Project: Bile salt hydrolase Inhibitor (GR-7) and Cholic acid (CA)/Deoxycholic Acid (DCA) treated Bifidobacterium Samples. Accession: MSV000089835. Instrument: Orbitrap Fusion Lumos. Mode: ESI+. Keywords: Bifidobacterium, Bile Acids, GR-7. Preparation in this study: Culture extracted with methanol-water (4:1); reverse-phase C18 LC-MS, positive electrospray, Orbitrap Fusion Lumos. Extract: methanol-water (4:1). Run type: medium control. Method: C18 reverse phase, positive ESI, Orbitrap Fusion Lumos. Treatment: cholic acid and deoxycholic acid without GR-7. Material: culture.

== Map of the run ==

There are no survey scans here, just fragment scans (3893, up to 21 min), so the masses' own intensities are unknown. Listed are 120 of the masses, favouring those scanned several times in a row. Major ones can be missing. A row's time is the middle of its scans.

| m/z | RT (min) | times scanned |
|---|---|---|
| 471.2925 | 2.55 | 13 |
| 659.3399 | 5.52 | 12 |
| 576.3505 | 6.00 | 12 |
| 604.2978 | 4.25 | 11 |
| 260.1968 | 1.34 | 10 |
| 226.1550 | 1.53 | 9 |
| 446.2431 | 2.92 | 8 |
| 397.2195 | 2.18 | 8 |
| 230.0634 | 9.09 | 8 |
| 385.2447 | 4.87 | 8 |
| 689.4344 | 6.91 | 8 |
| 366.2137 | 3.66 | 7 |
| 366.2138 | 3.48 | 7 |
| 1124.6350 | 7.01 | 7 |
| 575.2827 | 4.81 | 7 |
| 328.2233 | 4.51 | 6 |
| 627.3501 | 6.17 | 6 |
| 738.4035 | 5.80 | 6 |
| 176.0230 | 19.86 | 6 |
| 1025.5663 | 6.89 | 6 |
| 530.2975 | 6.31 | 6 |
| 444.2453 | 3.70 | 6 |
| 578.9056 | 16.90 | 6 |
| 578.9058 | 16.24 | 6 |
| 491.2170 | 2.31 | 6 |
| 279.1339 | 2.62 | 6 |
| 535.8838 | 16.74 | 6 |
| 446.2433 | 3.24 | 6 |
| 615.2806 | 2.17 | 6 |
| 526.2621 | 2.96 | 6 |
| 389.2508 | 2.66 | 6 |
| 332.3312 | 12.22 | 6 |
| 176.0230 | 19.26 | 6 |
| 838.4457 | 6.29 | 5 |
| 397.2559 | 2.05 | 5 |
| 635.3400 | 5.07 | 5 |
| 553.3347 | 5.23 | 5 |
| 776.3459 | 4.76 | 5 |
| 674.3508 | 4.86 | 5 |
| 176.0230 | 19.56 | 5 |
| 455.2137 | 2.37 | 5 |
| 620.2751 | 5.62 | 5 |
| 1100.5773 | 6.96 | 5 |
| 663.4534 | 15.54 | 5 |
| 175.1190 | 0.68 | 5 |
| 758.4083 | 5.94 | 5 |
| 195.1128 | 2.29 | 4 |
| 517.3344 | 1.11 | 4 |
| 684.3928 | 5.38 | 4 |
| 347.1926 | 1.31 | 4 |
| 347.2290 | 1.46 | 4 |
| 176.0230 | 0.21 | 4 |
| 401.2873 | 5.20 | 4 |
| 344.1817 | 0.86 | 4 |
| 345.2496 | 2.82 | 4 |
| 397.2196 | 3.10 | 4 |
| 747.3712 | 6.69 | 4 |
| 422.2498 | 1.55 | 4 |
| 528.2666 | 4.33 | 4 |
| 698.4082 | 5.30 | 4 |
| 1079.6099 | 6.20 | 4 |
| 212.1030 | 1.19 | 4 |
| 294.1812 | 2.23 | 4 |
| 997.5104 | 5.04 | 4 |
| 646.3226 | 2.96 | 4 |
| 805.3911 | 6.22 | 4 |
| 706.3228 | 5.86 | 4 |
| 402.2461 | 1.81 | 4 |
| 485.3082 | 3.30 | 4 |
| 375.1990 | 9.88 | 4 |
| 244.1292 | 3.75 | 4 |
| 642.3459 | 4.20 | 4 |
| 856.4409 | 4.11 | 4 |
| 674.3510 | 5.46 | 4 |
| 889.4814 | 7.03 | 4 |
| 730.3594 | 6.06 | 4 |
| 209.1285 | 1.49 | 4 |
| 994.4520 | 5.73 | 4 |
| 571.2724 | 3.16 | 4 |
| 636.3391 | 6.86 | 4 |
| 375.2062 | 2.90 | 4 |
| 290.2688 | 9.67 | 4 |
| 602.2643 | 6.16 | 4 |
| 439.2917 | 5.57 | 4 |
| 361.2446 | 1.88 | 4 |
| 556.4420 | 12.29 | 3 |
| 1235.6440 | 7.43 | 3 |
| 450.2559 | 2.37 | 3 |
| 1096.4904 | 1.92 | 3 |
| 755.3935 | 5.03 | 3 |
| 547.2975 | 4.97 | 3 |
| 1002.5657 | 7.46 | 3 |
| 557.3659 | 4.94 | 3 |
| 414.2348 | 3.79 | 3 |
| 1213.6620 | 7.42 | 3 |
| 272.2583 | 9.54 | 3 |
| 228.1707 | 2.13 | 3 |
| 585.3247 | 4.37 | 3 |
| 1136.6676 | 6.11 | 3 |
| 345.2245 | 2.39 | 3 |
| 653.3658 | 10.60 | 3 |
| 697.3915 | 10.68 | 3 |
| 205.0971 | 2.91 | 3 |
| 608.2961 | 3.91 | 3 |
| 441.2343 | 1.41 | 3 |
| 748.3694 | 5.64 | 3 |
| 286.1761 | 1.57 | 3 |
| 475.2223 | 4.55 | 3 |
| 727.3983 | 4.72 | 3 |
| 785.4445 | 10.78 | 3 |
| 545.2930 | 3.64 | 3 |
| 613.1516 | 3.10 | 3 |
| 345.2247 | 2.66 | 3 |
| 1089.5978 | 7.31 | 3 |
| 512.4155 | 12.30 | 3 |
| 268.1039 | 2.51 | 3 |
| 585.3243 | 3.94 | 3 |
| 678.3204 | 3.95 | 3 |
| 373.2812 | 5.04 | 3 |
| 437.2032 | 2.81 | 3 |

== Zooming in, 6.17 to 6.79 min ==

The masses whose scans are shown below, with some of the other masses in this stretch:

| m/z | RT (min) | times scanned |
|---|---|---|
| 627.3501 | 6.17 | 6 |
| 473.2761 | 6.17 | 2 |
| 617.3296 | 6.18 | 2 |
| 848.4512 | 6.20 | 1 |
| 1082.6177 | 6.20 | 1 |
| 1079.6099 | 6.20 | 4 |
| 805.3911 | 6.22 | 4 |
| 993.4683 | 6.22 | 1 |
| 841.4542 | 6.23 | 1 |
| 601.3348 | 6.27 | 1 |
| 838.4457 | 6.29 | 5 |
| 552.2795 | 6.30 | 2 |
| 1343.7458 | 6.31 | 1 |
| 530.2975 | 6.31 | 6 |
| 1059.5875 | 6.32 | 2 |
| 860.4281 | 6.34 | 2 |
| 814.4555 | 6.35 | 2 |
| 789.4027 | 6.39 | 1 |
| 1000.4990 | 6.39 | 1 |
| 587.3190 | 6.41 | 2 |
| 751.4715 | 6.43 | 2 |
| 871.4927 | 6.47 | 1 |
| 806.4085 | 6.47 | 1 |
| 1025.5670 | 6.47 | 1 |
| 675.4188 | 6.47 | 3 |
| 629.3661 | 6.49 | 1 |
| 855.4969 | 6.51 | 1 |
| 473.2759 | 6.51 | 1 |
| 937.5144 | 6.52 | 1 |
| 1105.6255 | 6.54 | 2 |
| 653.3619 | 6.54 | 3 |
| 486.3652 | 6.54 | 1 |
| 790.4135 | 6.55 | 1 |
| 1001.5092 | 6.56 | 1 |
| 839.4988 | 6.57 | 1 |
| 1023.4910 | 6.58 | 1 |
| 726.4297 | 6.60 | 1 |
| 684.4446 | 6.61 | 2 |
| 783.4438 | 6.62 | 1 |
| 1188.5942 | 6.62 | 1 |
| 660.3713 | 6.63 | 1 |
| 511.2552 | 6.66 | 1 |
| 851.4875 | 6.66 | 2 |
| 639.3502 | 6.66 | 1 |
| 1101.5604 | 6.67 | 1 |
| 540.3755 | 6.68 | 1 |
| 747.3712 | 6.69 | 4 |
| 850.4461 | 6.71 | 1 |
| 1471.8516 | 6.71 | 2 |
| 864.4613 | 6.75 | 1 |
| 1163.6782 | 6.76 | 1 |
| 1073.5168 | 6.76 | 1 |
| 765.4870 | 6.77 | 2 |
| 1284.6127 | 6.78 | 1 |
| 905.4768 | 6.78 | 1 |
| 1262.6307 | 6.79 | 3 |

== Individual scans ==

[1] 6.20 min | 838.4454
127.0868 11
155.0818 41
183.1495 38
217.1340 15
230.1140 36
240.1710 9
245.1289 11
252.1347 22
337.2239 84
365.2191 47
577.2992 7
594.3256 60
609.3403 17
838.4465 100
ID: Tentatively CCC(C)C(NC(=O)C1CCCN1C(=O)CNC(=O)C1CCCN1C(=O)C(Cc1ccccc1)NC(=O)C1CCCN1)C(=O)N1CCCC1C(=O)NC(CC(N)=O)C(=O)O or a related isomer (C41H59N9O10, [M+H]+). Class: Peptidomimetics.
Candidates for C41H59N9O10 [M+H]+, with the chance of each:
  CCC(C)C(NC(=O)C1CCCN1C(=O)CNC(=O)C1CCCN1C(=O)C(Cc1ccccc1)NC(=O)C1CCCN1)C(=O)N1CCCC1C(=O)NC(CC(N)=O)C(=O)O, p=0.47
  CC(C)CC(NC(=O)C1CCCN1C(=O)CNC(=O)C1CCCN1C(=O)C(Cc1ccccc1)NC(=O)C1CCCN1)C(=O)N1CCCC1C(=O)NC(CC(N)=O)C(=O)O (in silico), p=0.05
  other, p=0.48
Assigned peaks:
  127.0868 = C6H11N2O+
  155.0818 = C7H11N2O2+
  183.1495 = C10H19N2O+
  217.1340 = C13H17N2O+
  240.1710 = C12H22N3O2+
  245.1289 = C14H17N2O2+
  252.1347 = C12H18N3O3+
  337.2239 = C17H29N4O3+
  365.2191 = C19H25N8+
  577.2992 = C31H45O10+
  838.4465 = C41H60N9O10+ precursor

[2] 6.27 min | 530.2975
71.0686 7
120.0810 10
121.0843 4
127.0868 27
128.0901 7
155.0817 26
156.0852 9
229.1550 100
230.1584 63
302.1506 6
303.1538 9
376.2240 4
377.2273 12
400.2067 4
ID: Tentatively CCC(C)C(NC(=O)C1CCCN1C(=O)C(Cc1ccccc1)NC(=O)C1CCCN1C(=O)CN)C(=O)O or a related isomer (C27H39N5O6, [M+H]+). Class: Polypeptides.
Candidates for C27H39N5O6 [M+H]+, with the chance of each:
  CCC(C)C(NC(=O)C1CCCN1C(=O)C(Cc1ccccc1)NC(=O)C1CCCN1C(=O)CN)C(=O)O, p=0.30
  CC(C)CC(NC(=O)C1CCCN1C(=O)C(Cc1ccccc1)NC(=O)C1CCCN1C(=O)CN)C(=O)O, p=0.11
  other, p=0.59
Assigned peaks:
  120.0810 = C8H10N+
  127.0868 = C6H11N2O+
  155.0817 = C7H11N2O2+
  229.1550 = C11H21N2O3+

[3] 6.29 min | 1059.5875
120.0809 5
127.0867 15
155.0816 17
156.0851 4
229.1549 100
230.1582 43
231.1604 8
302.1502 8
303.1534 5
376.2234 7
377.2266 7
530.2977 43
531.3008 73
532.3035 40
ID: Elutes with scan 2, and together they fit one molecule, C27H39N5O6, as [M+H]+ there and [2M+H]+ here. So this ion is probably C54H79N10O12+.

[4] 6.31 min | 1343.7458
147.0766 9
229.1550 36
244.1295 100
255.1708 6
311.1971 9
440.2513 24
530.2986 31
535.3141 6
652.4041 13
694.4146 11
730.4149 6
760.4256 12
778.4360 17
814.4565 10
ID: By mass alone: 147.0766 C5H11N2O3+.

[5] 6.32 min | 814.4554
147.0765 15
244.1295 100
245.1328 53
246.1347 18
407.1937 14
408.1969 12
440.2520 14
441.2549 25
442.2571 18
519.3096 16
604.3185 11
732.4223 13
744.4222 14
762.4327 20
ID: C37H64N7O13+; most likely C37H63N7O13 as [M+H]+. No structure assigned. This scan alone may not settle the call.
Assigned peaks:
  147.0765 = C5H11N2O3+
  245.1328 = C19H17+
  408.1969 = C16H30N3O9+
  441.2549 = C17H37N4O9+
  604.3185 = C26H46N5O11+

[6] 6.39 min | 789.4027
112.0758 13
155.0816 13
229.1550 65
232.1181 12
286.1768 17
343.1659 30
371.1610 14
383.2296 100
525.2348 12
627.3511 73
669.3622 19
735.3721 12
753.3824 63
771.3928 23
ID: C38H57N6O12+; most likely C38H56N6O12 as [M+H]+. No structure assigned.
Assigned peaks:
  112.0758 = C6H10NO+
  155.0816 = C7H11N2O2+
  229.1550 = C11H21N2O3+
  371.1610 = C21H19N6O+
  525.2348 = C27H33N4O7+
  669.3622 = C36H51N3O9+•
  735.3721 = C38H51N6O9+ loss of 3 H2O
  753.3824 = C38H53N6O10+ loss of 2 H2O
  771.3928 = C38H55N6O11+ loss of H2O

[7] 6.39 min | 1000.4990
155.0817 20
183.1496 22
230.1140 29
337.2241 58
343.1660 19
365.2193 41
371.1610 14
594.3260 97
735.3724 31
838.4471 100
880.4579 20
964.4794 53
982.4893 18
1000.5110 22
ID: Precursor loses H2O to 982.4893, C6H10O5 to 838.4471. By mass alone: 155.0817 C7H11N2O2+.

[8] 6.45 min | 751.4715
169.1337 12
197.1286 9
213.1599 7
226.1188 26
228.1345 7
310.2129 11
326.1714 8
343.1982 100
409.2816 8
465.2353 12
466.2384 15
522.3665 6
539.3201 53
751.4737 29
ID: C36H63N8O9+; most likely C36H62N8O9 as [M+H]+. No structure assigned. Class: Carboxylic acids and derivatives.
Assigned peaks:
  169.1337 = C9H17N2O+
  197.1286 = C10H17N2O2+
  213.1599 = C11H21N2O2+
  226.1188 = C10H16N3O3+
  228.1345 = C10H18N3O3+
  310.2129 = C16H28N3O3+
  465.2353 = C24H35NO8+•
  466.2384 = C17H34N6O9+•
  539.3201 = C29H47O9+
  751.4737 = C36H63N8O9+ precursor

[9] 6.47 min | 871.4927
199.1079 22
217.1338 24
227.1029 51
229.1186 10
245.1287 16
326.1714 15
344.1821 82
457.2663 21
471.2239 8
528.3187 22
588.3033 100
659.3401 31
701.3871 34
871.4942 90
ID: C43H67N8O11+; most likely C43H66N8O11 as [M+H]+. No structure assigned.
Assigned peaks:
  199.1079 = C9H15N2O3+
  217.1338 = C13H17N2O+
  245.1287 = C14H17N2O2+
  588.3033 = C29H42N5O8+
  871.4942 = C43H67N8O11+ precursor

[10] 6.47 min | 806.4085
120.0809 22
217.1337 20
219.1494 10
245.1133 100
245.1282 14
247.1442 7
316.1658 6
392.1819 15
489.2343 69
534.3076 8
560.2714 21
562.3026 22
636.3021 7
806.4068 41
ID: Tentatively CC(NC(=O)C(NC(=O)C(N)Cc1ccccc1)C(C)C)C(=O)N1CCCC1C(=O)NC(Cc1ccccc1)C(=O)N1CCCC1C(=O)NC(CCC(=O)O)C(=O)O or a related isomer (C41H55N7O10, [M+H]+).
Assigned peaks:
  120.0809 = C8H10N+
  217.1337 = C13H17N2O+
  219.1494 = C13H19N2O+
  245.1282 = C14H17N2O2+
  247.1442 = C14H19N2O2+
  316.1658 = C17H22N3O3+
  489.2343 = C24H33N4O7+
  534.3076 = C30H40N5O4+
  560.2714 = C27H38N5O8+
  562.3026 = C31H40N5O5+
  636.3021 = C33H42N5O8+
  806.4068 = C41H56N7O10+ precursor

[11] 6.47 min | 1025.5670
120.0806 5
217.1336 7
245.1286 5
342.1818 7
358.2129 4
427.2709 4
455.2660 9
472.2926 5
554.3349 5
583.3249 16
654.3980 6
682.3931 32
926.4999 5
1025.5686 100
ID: Ion formula probably C50H77N10O13+.
Assigned peaks:
  120.0806 = C8H10N+
  217.1336 = C13H17N2O+
  245.1286 = C14H17N2O2+
  342.1818 = C19H24N3O3+
  358.2129 = C20H28N3O3+
  1025.5686 = C50H77N10O13+ precursor

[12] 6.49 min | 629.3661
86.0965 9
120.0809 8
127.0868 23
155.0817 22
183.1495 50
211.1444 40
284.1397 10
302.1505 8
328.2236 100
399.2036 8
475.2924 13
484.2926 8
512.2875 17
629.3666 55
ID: Tentatively CCC(C)C(NC(=O)C1CCCN1C(=O)C(Cc1ccccc1)NC(=O)C1CCCN1C(=O)CN)C(=O)NC(C(=O)O)C(C)C or a related isomer (C32H48N6O7, [M+H]+). Class: Polypeptides.
Candidates for C32H48N6O7 [M+H]+, with the chance of each:
  CCC(C)C(NC(=O)C1CCCN1C(=O)C(Cc1ccccc1)NC(=O)C1CCCN1C(=O)CN)C(=O)NC(C(=O)O)C(C)C, p=0.42
  CC(C)CC(NC(=O)C1CCCN1C(=O)C(Cc1ccccc1)NC(=O)C1CCCN1C(=O)CN)C(=O)NC(C(=O)O)C(C)C (in silico), p=0.07
  other, p=0.51
Assigned peaks:
  86.0965 = C5H12N+
  120.0809 = C8H10N+
  127.0868 = C6H11N2O+
  155.0817 = C7H11N2O2+
  183.1495 = C10H19N2O+
  211.1444 = C11H19N2O2+
  284.1397 = C16H18N3O2+
  302.1505 = C16H20N3O3+
  328.2236 = C16H30N3O4+
  629.3666 = C32H49N6O7+ precursor

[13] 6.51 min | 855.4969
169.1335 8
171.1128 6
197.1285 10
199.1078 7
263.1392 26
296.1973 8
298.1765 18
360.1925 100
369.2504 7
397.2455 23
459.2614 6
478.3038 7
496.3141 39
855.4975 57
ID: Tentatively CC(C)C(NC(=O)C(NC(=O)C1CCCN1C(=O)C(N)C(C)O)C(C)C)C(=O)NC(C(=O)N1CCCC1C(=O)N1CCCC1C(=O)NC(Cc1ccccc1)C(=O)O)C(C)C or a related isomer (C43H66N8O10, [M+H]+).
Assigned peaks:
  169.1335 = C9H17N2O+
  171.1128 = C8H15N2O2+
  197.1285 = C10H17N2O2+
  199.1078 = C9H15N2O3+
  263.1392 = C14H19N2O3+
  296.1973 = C15H26N3O3+
  369.2504 = C19H29N8+
  397.2455 = C20H29N8O+
  459.2614 = C25H31N8O+
  855.4975 = C43H67N8O10+ precursor

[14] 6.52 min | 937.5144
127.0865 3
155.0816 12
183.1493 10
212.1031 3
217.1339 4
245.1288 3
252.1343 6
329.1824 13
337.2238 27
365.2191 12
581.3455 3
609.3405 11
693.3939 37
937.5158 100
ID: By mass alone: 155.0816 C7H11N2O2+, 127.0865 C6H11N2O+.

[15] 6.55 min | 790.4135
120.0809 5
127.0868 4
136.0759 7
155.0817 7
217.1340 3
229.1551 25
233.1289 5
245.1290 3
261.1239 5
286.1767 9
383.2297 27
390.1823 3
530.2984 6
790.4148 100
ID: Likely CCC(C)C(NC(=O)C1CCCN1C(=O)CNC(=O)C1CCCN1C(=O)C(Cc1ccccc1)NC(=O)C1CCCN1C(=O)C(N)Cc1ccc(O)cc1)C(=O)O or a close isomer (C41H55N7O9, [M+H]+).
Assigned peaks:
  120.0809 = C8H10N+
  127.0868 = C6H11N2O+
  136.0759 = C8H10NO+
  155.0817 = C7H11N2O2+
  217.1340 = C13H17N2O+
  229.1551 = C11H21N2O3+
  233.1289 = C13H17N2O2+
  245.1290 = C14H17N2O2+
  261.1239 = C14H17N2O3+
  383.2297 = C20H33NO6+•
  390.1823 = C25H26O4+•
  790.4148 = C41H56N7O9+ precursor

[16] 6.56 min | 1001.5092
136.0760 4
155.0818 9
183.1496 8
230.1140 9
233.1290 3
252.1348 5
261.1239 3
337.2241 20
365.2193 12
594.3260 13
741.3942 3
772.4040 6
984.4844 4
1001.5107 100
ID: Tentatively CCC(C)C(NC(=O)C1CCCN1C(=O)CNC(=O)C1CCCN1C(=O)C(Cc1ccccc1)NC(=O)C1CCCN1C(=O)C(N)Cc1ccc(O)cc1)C(=O)N1CCCC1C(=O)NC(CC(N)=O)C(=O)O or a related isomer (C50H68N10O12, [M+H]+). Class: Carboxylic acids and derivatives.
Candidates for C50H68N10O12 [M+H]+, with the chance of each:
  CCC(C)C(NC(=O)C1CCCN1C(=O)CNC(=O)C1CCCN1C(=O)C(Cc1ccccc1)NC(=O)C1CCCN1C(=O)C(N)Cc1ccc(O)cc1)C(=O)N1CCCC1C(=O)NC(CC(N)=O)C(=O)O, p=0.38
  other, p=0.62
Assigned peaks:
  136.0760 = C8H10NO+
  155.0818 = C7H11N2O2+
  183.1496 = C10H19N2O+
  233.1290 = C13H17N2O2+
  252.1348 = C12H18N3O3+
  261.1239 = C14H17N2O3+
  337.2241 = C19H31NO4+•
  365.2193 = C19H25N8+
  594.3260 = C31H48NO10+
  984.4844 = C50H66N9O12+ loss of NH3
  1001.5107 = C50H69N10O12+ precursor

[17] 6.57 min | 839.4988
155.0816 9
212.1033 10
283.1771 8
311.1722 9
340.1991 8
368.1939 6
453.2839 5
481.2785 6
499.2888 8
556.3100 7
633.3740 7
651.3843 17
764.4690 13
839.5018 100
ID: By mass alone: 155.0816 C7H11N2O2+.

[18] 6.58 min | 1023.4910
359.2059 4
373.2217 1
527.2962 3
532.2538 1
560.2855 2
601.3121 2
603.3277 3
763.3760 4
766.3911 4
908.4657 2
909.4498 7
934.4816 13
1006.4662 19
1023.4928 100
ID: Appears at about the same time as scan 16, and the two masses fit one molecule, C50H68N10O12, as [M+H]+ there and [M+Na]+ here. That would make the ion C50H68N10NaO12+.
Assigned peaks:
  934.4816 = C50H64N9O9+
  1006.4662 = C50H65N9NaO12+ loss of NH3
  1023.4928 = C50H68N10NaO12+ precursor

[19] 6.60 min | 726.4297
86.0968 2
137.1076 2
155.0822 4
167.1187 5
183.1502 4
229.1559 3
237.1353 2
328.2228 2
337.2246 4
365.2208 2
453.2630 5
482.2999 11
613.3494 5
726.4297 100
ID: By mass alone: 137.1076 C8H13N2+, 86.0968 C5H12N+. Commonly read as 86.0968 (leucine or isoleucine immonium), though other structures fit.

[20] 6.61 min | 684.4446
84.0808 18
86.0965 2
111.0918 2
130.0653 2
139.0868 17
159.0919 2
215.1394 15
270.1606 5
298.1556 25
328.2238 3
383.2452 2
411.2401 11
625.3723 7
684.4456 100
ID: By mass alone: 159.0919 C10H11N2+, 139.0868 C7H11N2O+, 130.0653 C9H8N+, 111.0918 C6H11N2+, 86.0965 C5H12N+, 84.0808 C5H10N+. Commonly read as 84.0808 (lysine or pipecolate immonium), though other structures fit.

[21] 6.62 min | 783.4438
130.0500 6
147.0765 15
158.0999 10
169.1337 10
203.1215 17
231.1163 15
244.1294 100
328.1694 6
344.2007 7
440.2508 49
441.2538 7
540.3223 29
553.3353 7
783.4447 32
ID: C36H63N8O9S+; most likely C36H62N8O9S as [M+H]+. No structure assigned.
Assigned peaks:
  130.0500 = C5H8NO3+
  147.0765 = C5H11N2O3+
  158.0999 = C8H16NS+
  169.1337 = C9H17N2O+
  203.1215 = C9H19N2OS+
  440.2508 = C20H34N5O6+
  783.4447 = C36H63N8O9S+ precursor

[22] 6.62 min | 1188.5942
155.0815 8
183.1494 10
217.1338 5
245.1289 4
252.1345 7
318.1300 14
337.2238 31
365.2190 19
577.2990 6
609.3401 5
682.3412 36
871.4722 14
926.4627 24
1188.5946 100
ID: C58H82N11O16+; most likely C58H81N11O16 as [M+H]+. No structure assigned.
Assigned peaks:
  155.0815 = C7H11N2O2+
  183.1494 = C10H19N2O+
  217.1338 = C13H17N2O+
  245.1289 = C14H17N2O2+
  252.1345 = C12H18N3O3+
  337.2238 = C17H29N4O3+
  1188.5946 = C58H82N11O16+ precursor

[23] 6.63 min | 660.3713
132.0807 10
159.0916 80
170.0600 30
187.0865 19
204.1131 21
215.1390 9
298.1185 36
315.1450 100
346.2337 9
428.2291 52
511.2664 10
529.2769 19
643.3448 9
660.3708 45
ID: C32H50N7O8+; most likely C32H49N7O8 as [M+H]+. No structure assigned.
Assigned peaks:
  132.0807 = C9H10N+
  159.0916 = C10H11N2+
  170.0600 = C11H8NO+
  187.0865 = C11H11N2O+
  204.1131 = C11H14N3O+
  215.1390 = C10H19N2O3+
  298.1185 = C16H16N3O3+
  315.1450 = C16H19N4O3+
  428.2291 = C22H30N5O4+
  511.2664 = C26H35N6O5+
  529.2769 = C26H37N6O6+
  643.3448 = C32H47N6O8+ loss of NH3
  660.3708 = C32H50N7O8+ precursor

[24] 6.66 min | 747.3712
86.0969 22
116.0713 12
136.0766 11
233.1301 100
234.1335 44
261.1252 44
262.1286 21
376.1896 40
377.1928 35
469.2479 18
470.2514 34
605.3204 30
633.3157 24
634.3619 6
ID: C39H51N6O9+; most likely C39H50N6O9 as [M+H]+. No structure assigned. Class: Polypeptides.
Assigned peaks:
  86.0969 = C5H12N+
  116.0713 = C5H10NO2+
  261.1252 = C17H15N3+•
  376.1896 = C24H26NO3+
  377.1928 = C17H25N6O4+
  469.2479 = C30H33N2O3+
  605.3204 = C35H45N2O7+
  633.3157 = C36H45N2O8+

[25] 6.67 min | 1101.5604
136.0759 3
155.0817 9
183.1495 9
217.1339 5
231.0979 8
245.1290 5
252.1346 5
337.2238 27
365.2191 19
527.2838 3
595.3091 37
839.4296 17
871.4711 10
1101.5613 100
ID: C55H77N10O14+; most likely C55H76N10O14 as [M+H]+. No structure assigned.
Assigned peaks:
  136.0759 = C8H10NO+
  155.0817 = C7H11N2O2+
  183.1495 = C10H19N2O+
  217.1339 = C13H17N2O+
  245.1290 = C14H17N2O2+
  252.1346 = C12H18N3O3+
  337.2238 = C17H29N4O3+
  365.2191 = C19H25N8+
  1101.5613 = C55H77N10O14+ precursor

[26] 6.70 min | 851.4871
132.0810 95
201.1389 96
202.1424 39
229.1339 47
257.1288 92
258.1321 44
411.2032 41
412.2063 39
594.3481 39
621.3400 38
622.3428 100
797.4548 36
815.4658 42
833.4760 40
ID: Precursor loses H2O to 833.4760, 2 H2O to 815.4658, 3 H2O to 797.4548. By mass alone: 132.0810 C9H10N+.

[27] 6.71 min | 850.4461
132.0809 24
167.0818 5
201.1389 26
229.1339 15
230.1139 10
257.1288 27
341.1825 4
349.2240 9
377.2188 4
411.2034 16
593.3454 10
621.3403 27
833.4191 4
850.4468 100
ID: Ion formula probably C42H60N9O10+.
Assigned peaks:
  132.0809 = C9H10N+
  167.0818 = C8H11N2O2+
  201.1389 = C13H17N2+
  229.1339 = C14H17N2O+
  257.1288 = C15H17N2O2+
  833.4191 = C42H57N8O10+ loss of NH3
  850.4468 = C42H60N9O10+ precursor

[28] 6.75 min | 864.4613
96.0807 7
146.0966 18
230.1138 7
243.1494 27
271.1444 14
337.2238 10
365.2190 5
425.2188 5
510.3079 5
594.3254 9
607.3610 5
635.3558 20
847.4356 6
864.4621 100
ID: Ion formula probably C43H62N9O10+.
Assigned peaks:
  96.0807 = C6H10N+
  146.0966 = C10H12N+
  243.1494 = C15H19N2O+
  271.1444 = C16H19N2O2+
  337.2238 = C17H29N4O3+
  847.4356 = C43H59N8O10+ loss of NH3
  864.4621 = C43H62N9O10+ precursor

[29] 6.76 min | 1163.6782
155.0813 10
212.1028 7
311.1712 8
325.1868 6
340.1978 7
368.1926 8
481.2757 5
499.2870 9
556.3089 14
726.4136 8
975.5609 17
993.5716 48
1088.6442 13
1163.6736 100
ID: Precursor loses C2H5NO2 to 1088.6442. By mass alone: 155.0813 C7H11N2O2+.

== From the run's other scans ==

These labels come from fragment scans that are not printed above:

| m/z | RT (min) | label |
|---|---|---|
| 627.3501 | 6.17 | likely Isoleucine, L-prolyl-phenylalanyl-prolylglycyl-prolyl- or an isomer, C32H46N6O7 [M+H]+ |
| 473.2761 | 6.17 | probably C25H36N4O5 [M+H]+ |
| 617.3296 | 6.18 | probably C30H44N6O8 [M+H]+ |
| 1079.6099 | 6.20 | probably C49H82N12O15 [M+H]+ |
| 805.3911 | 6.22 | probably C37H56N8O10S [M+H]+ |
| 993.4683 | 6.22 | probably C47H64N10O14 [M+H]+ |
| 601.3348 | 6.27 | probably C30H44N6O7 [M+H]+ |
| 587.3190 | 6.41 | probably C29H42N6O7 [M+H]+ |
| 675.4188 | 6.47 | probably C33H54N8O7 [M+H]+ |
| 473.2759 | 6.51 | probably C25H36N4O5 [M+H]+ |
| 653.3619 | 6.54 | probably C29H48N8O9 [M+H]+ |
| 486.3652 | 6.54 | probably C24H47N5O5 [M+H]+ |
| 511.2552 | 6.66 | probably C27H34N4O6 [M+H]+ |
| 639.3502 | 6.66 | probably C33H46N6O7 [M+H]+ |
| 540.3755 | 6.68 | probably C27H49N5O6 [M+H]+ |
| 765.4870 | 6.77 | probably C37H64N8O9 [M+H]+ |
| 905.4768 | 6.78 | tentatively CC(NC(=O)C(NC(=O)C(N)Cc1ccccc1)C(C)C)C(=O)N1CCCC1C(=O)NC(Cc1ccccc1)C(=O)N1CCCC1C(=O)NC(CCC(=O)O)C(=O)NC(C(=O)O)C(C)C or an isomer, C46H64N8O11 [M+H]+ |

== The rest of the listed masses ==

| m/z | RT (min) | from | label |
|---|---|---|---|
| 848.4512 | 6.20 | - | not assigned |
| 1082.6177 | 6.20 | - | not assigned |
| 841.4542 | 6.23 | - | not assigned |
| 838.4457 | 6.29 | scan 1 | tentatively CCC(C)C(NC(=O)C1CCCN1C(=O)CNC(=O)C1CCCN1C(=O)C(Cc1ccccc1)NC(=O)C1CCCN1)C(=O)N1CCCC1C(=O)NC(CC(N)=O)C(=O)O or an isomer, C41H59N9O10 [M+H]+ |
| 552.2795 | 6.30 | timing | probably [M+Na]+ of the molecule that gives 530.2975 (C27H39N5O6) |
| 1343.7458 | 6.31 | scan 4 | not assigned |
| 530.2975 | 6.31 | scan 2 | tentatively CCC(C)C(NC(=O)C1CCCN1C(=O)C(Cc1ccccc1)NC(=O)C1CCCN1C(=O)CN)C(=O)O or an isomer, C27H39N5O6 [M+H]+ |
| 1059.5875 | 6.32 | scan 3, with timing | probably [2M+H]+ of the molecule that gives 530.2975 (C27H39N5O6) |
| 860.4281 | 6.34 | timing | probably [M+Na]+ of the molecule that gives 838.4457 (C41H59N9O10) |
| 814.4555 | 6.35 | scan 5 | probably C37H63N7O13 [M+H]+ |
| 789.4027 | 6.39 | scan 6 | probably C38H56N6O12 [M+H]+ |
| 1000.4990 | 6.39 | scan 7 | not assigned |
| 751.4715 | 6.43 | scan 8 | probably C36H62N8O9 [M+H]+ |
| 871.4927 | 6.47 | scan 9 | probably C43H66N8O11 [M+H]+ |
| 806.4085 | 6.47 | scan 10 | tentatively CC(NC(=O)C(NC(=O)C(N)Cc1ccccc1)C(C)C)C(=O)N1CCCC1C(=O)NC(Cc1ccccc1)C(=O)N1CCCC1C(=O)NC(CCC(=O)O)C(=O)O or an isomer, C41H55N7O10 [M+H]+ |
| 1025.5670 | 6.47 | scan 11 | tentatively C50H77N10O13+ |
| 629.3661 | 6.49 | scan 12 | tentatively CCC(C)C(NC(=O)C1CCCN1C(=O)C(Cc1ccccc1)NC(=O)C1CCCN1C(=O)CN)C(=O)NC(C(=O)O)C(C)C or an isomer, C32H48N6O7 [M+H]+ |
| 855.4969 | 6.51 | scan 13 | tentatively CC(C)C(NC(=O)C(NC(=O)C1CCCN1C(=O)C(N)C(C)O)C(C)C)C(=O)NC(C(=O)N1CCCC1C(=O)N1CCCC1C(=O)NC(Cc1ccccc1)C(=O)O)C(C)C or an isomer, C43H66N8O10 [M+H]+ |
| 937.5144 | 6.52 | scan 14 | not assigned |
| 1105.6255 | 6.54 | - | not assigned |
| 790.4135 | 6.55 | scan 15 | likely CCC(C)C(NC(=O)C1CCCN1C(=O)CNC(=O)C1CCCN1C(=O)C(Cc1ccccc1)NC(=O)C1CCCN1C(=O)C(N)Cc1ccc(O)cc1)C(=O)O or an isomer, C41H55N7O9 [M+H]+ |
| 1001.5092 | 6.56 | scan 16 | tentatively CCC(C)C(NC(=O)C1CCCN1C(=O)CNC(=O)C1CCCN1C(=O)C(Cc1ccccc1)NC(=O)C1CCCN1C(=O)C(N)Cc1ccc(O)cc1)C(=O)N1CCCC1C(=O)NC(CC(N)=O)C(=O)O or an isomer, C50H68N10O12 [M+H]+ |
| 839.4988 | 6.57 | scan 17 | not assigned |
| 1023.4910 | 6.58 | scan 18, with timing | probably [M+Na]+ of the molecule that gives 1001.5092 (C50H68N10O12) |
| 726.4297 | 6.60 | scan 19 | not assigned |
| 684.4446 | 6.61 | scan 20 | not assigned |
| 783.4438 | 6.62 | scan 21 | probably C36H62N8O9S [M+H]+ |
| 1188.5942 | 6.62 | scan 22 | probably C58H81N11O16 [M+H]+ |
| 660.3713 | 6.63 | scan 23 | probably C32H49N7O8 [M+H]+ |
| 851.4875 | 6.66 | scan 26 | not assigned |
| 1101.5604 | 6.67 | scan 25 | probably C55H76N10O14 [M+H]+ |
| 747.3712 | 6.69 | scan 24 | probably C39H50N6O9 [M+H]+ |
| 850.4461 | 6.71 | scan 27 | tentatively C42H60N9O10+ |
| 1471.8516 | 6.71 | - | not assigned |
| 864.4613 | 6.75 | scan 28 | tentatively C43H62N9O10+ |
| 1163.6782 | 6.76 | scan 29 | not assigned |
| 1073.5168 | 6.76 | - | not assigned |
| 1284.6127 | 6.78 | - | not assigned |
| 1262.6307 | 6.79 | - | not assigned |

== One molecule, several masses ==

- At 6.29 min, 2 masses probably come from one molecule, tentatively CCC(C)C(NC(=O)C1CCCN1C(=O)CNC(=O)C1CCCN1C(=O)C(Cc1ccccc1)NC(=O)C1CCCN1)C(=O)N1CCCC1C(=O)NC(CC(N)=O)C(=O)O or an isomer (C41H59N9O10): 838.4457 [M+H]+ and 860.4281 [M+Na]+.
- At 6.31 min, 3 masses probably come from one molecule, tentatively CCC(C)C(NC(=O)C1CCCN1C(=O)C(Cc1ccccc1)NC(=O)C1CCCN1C(=O)CN)C(=O)O or an isomer (C27H39N5O6): 530.2975 [M+H]+, 552.2795 [M+Na]+ and 1059.5875 [2M+H]+.
- At 6.56 min, 2 masses probably come from one molecule, tentatively CCC(C)C(NC(=O)C1CCCN1C(=O)CNC(=O)C1CCCN1C(=O)C(Cc1ccccc1)NC(=O)C1CCCN1C(=O)C(N)Cc1ccc(O)cc1)C(=O)N1CCCC1C(=O)NC(CC(N)=O)C(=O)O or an isomer (C50H68N10O12): 1001.5092 [M+H]+ and 1023.4910 [M+Na]+.